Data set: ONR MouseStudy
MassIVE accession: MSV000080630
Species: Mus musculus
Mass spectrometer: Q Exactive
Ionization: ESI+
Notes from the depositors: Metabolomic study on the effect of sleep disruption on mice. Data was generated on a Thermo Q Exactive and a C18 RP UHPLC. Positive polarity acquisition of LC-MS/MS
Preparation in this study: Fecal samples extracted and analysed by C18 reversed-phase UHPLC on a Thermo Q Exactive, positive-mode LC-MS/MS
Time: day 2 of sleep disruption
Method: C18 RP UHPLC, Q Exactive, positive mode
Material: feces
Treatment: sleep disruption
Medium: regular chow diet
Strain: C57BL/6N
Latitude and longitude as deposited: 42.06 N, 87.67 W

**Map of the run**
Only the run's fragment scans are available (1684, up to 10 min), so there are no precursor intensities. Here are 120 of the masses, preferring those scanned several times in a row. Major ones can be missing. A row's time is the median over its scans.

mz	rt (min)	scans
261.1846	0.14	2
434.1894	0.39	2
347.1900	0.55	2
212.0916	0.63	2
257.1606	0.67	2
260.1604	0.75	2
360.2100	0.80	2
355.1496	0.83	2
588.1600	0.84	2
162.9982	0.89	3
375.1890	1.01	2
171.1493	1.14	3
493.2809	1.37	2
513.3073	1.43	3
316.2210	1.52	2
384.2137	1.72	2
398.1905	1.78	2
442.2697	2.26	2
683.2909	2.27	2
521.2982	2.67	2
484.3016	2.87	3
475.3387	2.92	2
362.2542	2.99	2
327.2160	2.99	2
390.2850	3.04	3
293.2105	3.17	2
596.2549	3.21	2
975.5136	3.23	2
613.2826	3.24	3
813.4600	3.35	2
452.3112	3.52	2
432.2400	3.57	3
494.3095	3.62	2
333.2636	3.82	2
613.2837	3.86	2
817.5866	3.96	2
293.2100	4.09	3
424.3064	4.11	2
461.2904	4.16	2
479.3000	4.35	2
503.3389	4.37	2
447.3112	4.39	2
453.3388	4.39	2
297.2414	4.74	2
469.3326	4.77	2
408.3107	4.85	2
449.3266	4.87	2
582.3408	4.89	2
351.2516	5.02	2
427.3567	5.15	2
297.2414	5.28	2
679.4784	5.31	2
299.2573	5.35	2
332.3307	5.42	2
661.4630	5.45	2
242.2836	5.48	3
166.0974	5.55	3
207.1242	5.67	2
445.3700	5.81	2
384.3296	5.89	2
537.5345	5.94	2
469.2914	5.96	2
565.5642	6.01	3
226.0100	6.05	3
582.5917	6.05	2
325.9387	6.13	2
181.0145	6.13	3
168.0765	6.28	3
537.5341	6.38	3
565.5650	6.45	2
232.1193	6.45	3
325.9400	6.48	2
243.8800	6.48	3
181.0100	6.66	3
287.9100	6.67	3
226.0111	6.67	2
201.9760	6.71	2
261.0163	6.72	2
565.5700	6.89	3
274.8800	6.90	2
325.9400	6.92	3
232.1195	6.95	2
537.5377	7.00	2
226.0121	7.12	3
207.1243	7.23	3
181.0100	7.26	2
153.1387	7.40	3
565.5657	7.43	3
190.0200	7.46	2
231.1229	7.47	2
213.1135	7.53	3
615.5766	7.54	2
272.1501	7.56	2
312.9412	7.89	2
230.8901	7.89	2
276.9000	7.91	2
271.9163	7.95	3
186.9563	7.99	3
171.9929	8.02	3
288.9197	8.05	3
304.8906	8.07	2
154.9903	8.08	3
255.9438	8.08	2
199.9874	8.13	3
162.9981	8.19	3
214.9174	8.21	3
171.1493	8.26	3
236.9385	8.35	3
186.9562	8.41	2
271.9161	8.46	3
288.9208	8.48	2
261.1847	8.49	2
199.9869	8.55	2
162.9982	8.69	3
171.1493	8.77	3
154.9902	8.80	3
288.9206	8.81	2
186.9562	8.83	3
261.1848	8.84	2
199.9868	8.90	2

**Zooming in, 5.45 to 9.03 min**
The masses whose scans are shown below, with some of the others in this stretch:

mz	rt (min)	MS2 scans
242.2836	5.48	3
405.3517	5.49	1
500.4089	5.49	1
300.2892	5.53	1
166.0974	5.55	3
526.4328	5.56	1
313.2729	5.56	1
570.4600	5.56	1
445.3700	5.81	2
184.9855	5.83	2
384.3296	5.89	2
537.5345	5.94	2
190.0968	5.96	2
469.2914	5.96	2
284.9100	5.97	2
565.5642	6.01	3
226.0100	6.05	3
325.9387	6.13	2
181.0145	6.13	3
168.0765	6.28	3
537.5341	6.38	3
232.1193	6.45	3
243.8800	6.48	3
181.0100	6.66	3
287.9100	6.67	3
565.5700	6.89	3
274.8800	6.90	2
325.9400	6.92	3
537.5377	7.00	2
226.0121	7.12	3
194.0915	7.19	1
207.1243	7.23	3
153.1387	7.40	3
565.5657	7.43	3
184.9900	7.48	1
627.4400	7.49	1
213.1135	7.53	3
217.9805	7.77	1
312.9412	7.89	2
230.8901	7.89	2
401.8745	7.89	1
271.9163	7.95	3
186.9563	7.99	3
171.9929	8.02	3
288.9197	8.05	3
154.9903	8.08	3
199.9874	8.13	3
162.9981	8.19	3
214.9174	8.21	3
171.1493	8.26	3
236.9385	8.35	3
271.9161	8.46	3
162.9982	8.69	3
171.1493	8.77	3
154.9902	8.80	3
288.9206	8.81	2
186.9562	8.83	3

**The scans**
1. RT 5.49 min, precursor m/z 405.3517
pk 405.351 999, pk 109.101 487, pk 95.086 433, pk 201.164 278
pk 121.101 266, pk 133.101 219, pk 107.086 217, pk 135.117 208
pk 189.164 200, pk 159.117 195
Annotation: Fragment formulas: 109.101 C8H13+, 95.086 C7H11+. Composition C30H45+; not identified further.
Ranked candidates for C30H48O2 [M+H-2H2O]+:
- Ganodermadiol, CC(=CCCC(C)C1CCC2(C)C3=CCC4C(C)(CCC(O)C4(C)C)C3=CCC12C)CO 0.11
- other 0.89

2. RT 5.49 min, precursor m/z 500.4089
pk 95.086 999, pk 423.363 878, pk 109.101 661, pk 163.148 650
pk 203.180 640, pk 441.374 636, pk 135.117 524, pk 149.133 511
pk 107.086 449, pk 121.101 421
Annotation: Fragment formulas: 423.363 C30H47O+, 95.086 C7H11+. Tentative composition C32H54NO3+.

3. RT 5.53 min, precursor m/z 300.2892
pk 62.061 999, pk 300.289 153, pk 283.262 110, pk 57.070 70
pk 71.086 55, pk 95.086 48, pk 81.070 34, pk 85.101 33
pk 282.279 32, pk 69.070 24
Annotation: Assigned product ions: 283.262 C18H35O2+, 95.086 C7H11+, 81.070 C6H9+, 71.086 C5H11+, 62.061 C2H8NO+, 57.070 C4H9+. Putatively Palmitoylethanolamide (C18H37NO2, [M+H]+): CCCCCCCCCCCCCCCC(=O)NCCO In shorthand, NAE 16:0. Branching and double-bond position are not determined by this spectrum.

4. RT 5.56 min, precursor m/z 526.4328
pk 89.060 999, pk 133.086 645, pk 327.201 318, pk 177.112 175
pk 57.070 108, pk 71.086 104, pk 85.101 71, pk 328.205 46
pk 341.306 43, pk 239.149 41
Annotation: Assigned product ions: 327.201 C14H31O8+, 57.070 C4H9+. C27H60NO8+; most likely C27H56O8 as [M+NH4]+. No structure assigned.
Ranked candidates for C27H56O8 [M+NH4]+:
- CCCCCCCCCCCCCOCCOCCOCCOCCOCCOCCOCCO 0.19
- CCCCCCCCCCCC(C)OCCOCCOCCOCCOCCOCCOCCO (in silico) 0.10
- other 0.71

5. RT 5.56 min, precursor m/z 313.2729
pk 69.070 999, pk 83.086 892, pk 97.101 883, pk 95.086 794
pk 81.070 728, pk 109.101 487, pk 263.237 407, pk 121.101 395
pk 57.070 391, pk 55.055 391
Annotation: Composition C19H37O3+; not identified further. Class: Fatty Acyls. May be an in-source fragment.

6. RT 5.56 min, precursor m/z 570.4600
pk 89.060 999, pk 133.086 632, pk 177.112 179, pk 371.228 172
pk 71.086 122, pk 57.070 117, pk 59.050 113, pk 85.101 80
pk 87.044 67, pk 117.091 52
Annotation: Fragments: 371.228 C16H35O9+, 177.112 C8H17O4+, 133.086 C6H13O3+, 89.060 C4H9O2+, 71.086 C5H11+, 57.070 C4H9+. C29H64NO9+; most likely C29H60O9 as [M+NH4]+. No structure assigned.
Ranked candidates for C29H60O9 [M+NH4]+:
- CCCCCCCCCCCC(C)OCCOCCOCCOCCOCCOCCOCCOCCO 0.26
- CCCCCCCCCCCCCOCCOCCOCCOCCOCCOCCOCCOCCO 0.14
- CCCCCCCCCCC(CC)OCCOCCOCCOCCOCCOCCOCCOCCO (in silico) 0.04
- CCCCCCC(CCCCCC)OCCOCCOCCOCCOCCOCCOCCOCCO (in silico) 0.03
- other 0.53

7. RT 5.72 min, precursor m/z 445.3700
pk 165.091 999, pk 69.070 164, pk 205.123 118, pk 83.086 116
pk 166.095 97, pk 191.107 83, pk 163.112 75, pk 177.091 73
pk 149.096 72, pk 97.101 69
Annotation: Fragments: 205.123 C13H17O2+, 191.107 C12H15O2+, 165.091 C10H13O2+, 163.112 C11H15O+, 83.086 C6H11+, 69.070 C5H9+. C29H49O3+; most likely C29H48O3 as [M+H]+. No structure assigned.
Ranked candidates for C29H48O3 [M+H]+:
- Cc1c(C)c2c(c(C)c1O)CC(=O)C(C)(CCCC(C)CCCC(C)CCCC(C)C)O2 0.09
- Cc1c(C)c2c(c(C)c1O)CCC(C)(CCCC(C)CCCC(C)CCCC1(C)CO1)O2 (in silico) 0.07
- Cc1c(C)c2c(c(C)c1O)CCC(C)(CCCC(C)CCCC(C)CCC1OC1(C)C)O2 (in silico) 0.03
- other 0.81

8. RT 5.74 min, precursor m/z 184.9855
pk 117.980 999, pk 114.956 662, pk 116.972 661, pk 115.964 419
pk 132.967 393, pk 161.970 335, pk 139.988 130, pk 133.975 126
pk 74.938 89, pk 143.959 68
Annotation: Likely inorganic or metal-containing ion.

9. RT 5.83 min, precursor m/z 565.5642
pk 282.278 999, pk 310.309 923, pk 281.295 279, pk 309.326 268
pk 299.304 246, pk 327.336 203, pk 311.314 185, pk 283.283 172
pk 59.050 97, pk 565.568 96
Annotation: Peaks explained: 310.309 C20H40NO+, 282.278 C18H36NO+. Likely N-[2-(hexadecanoylamino)ethyl]octadecanamide, CCCCCCCCCCCCCCCCCC(=O)NCCNC(=O)CCCCCCCCCCCCCCC or a close isomer (C36H72N2O2, [M+H]+).

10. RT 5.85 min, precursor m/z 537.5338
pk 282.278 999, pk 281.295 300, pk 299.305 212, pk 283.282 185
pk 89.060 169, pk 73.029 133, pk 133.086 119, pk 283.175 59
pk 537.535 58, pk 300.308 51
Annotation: Tentatively N-[2-(hexadecanoylamino)ethyl]hexadecanamide, CCCCCCCCCCCCCCCC(=O)NCCNC(=O)CCCCCCCCCCCCCCC or a related isomer (C34H68N2O2, [M+H]+).

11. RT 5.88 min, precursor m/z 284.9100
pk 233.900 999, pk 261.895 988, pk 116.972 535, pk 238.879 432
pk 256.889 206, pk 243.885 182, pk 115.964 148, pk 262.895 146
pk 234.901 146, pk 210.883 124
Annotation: Likely inorganic or metal-containing ion.

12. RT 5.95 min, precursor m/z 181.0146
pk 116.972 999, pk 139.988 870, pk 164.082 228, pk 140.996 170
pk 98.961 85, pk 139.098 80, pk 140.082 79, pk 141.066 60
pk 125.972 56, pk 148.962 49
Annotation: Reads as nickel adduct ion (NiC6H9N3+).

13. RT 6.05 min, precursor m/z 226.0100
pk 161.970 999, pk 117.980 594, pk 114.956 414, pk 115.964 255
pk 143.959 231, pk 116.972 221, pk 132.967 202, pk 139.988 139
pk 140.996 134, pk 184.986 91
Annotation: Likely inorganic or metal-containing ion.

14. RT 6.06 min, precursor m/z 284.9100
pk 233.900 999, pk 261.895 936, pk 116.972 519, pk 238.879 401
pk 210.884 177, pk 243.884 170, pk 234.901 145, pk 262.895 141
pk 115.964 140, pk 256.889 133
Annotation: Likely inorganic or metal-containing ion.

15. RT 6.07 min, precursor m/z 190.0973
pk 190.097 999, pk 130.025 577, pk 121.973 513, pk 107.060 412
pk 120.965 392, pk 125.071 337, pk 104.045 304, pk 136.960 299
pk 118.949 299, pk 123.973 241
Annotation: Tentative composition C10H12N3O+. Another ion of the same compound would help confirm this. Much of the strong signal is not assigned to this ion.

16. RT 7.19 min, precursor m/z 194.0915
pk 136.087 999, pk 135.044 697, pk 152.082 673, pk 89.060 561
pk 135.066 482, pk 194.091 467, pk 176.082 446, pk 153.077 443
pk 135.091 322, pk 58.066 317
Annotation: Precursor loses H2O to 176.082, C2H2O to 152.082. Fragment formulas: 176.082 C9H10N3O+, 152.082 C7H10N3O+, 136.087 C7H10N3+, 135.091 C8H11N2+, 135.044 C8H7O2+, 58.066 C3H8N+. C9H12N3O2+; most likely C9H11N3O2 as [M+H]+. No structure assigned.

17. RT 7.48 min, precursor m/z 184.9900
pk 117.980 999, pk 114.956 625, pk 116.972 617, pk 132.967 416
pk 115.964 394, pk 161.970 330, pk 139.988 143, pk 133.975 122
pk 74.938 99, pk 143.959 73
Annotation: Likely inorganic or metal-containing ion.

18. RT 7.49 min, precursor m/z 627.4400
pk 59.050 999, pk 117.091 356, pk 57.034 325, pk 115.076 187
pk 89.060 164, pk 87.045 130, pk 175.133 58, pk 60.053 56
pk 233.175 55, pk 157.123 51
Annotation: By mass alone: 157.123 C9H17O2+, 89.060 C4H9O2+, 87.045 C4H7O2+, 59.050 C3H7O+, 57.034 C3H5O+. No formula scored well. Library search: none.

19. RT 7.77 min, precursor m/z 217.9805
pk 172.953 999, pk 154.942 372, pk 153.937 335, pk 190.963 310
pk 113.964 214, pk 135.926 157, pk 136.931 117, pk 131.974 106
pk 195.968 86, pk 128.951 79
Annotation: Likely inorganic or metal-containing ion.

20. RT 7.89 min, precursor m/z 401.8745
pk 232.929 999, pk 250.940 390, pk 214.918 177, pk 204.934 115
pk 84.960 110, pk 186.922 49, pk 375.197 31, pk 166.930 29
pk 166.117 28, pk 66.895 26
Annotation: Likely inorganic or metal-containing ion.

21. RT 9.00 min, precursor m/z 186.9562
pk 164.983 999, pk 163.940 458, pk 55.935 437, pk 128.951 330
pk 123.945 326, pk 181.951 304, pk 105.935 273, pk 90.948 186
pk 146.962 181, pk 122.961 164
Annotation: Likely inorganic or metal-containing ion.

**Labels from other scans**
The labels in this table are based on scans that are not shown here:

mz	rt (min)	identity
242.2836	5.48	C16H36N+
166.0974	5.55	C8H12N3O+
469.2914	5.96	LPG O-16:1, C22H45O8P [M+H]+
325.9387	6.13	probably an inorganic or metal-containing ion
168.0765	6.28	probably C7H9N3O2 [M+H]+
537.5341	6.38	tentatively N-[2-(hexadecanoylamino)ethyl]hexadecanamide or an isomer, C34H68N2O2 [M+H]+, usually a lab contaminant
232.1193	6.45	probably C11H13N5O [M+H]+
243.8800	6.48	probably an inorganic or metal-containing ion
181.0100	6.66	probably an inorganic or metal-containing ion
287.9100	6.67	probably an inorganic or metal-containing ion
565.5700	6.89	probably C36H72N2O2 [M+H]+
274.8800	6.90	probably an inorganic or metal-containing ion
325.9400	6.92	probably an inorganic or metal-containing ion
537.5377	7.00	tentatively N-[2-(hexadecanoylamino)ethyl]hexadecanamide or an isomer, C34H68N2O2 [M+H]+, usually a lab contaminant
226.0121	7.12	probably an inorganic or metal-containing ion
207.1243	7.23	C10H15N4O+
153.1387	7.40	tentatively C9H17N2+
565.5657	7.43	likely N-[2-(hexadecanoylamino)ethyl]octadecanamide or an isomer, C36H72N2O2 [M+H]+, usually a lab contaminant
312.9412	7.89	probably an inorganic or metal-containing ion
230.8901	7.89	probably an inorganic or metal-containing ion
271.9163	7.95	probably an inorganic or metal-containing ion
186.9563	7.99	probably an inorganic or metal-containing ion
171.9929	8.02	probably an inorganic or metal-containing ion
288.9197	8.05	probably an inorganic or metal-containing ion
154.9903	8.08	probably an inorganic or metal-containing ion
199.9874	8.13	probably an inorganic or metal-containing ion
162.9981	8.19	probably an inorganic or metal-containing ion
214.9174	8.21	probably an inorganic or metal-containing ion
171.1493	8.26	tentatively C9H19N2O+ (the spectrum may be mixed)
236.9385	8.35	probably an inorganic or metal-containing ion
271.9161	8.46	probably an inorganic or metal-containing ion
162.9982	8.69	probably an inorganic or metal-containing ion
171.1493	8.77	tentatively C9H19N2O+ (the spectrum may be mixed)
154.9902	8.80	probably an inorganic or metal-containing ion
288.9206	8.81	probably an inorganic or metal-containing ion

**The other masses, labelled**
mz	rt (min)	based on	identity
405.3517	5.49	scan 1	C30H45+
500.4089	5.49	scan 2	tentatively C32H54NO3+
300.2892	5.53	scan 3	putatively Palmitoylethanolamide or an isomer, C18H37NO2 [M+H]+
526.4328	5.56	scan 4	probably C27H56O8 [M+NH4]+
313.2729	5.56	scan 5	C19H37O3+
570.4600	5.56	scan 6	probably C29H60O9 [M+NH4]+
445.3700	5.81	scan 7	probably C29H48O3 [M+H]+
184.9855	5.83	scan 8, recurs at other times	probably an inorganic or metal-containing ion (perhaps background, or a peak's tail)
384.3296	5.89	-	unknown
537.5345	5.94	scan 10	tentatively N-[2-(hexadecanoylamino)ethyl]hexadecanamide or an isomer, C34H68N2O2 [M+H]+, usually a lab contaminant
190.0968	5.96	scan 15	tentatively C10H12N3O+ (the spectrum may be mixed)
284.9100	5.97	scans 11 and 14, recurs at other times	probably an inorganic or metal-containing ion (perhaps background, or a peak's tail)
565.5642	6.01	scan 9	likely N-[2-(hexadecanoylamino)ethyl]octadecanamide or an isomer, C36H72N2O2 [M+H]+, usually a lab contaminant
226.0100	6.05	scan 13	probably an inorganic or metal-containing ion
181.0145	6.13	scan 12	probably a nickel adduct ion
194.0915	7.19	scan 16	probably C9H11N3O2 [M+H]+
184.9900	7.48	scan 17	probably an inorganic or metal-containing ion
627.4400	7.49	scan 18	unknown
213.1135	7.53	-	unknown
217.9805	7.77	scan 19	probably an inorganic or metal-containing ion
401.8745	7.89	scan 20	probably an inorganic or metal-containing ion
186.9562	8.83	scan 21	probably an inorganic or metal-containing ion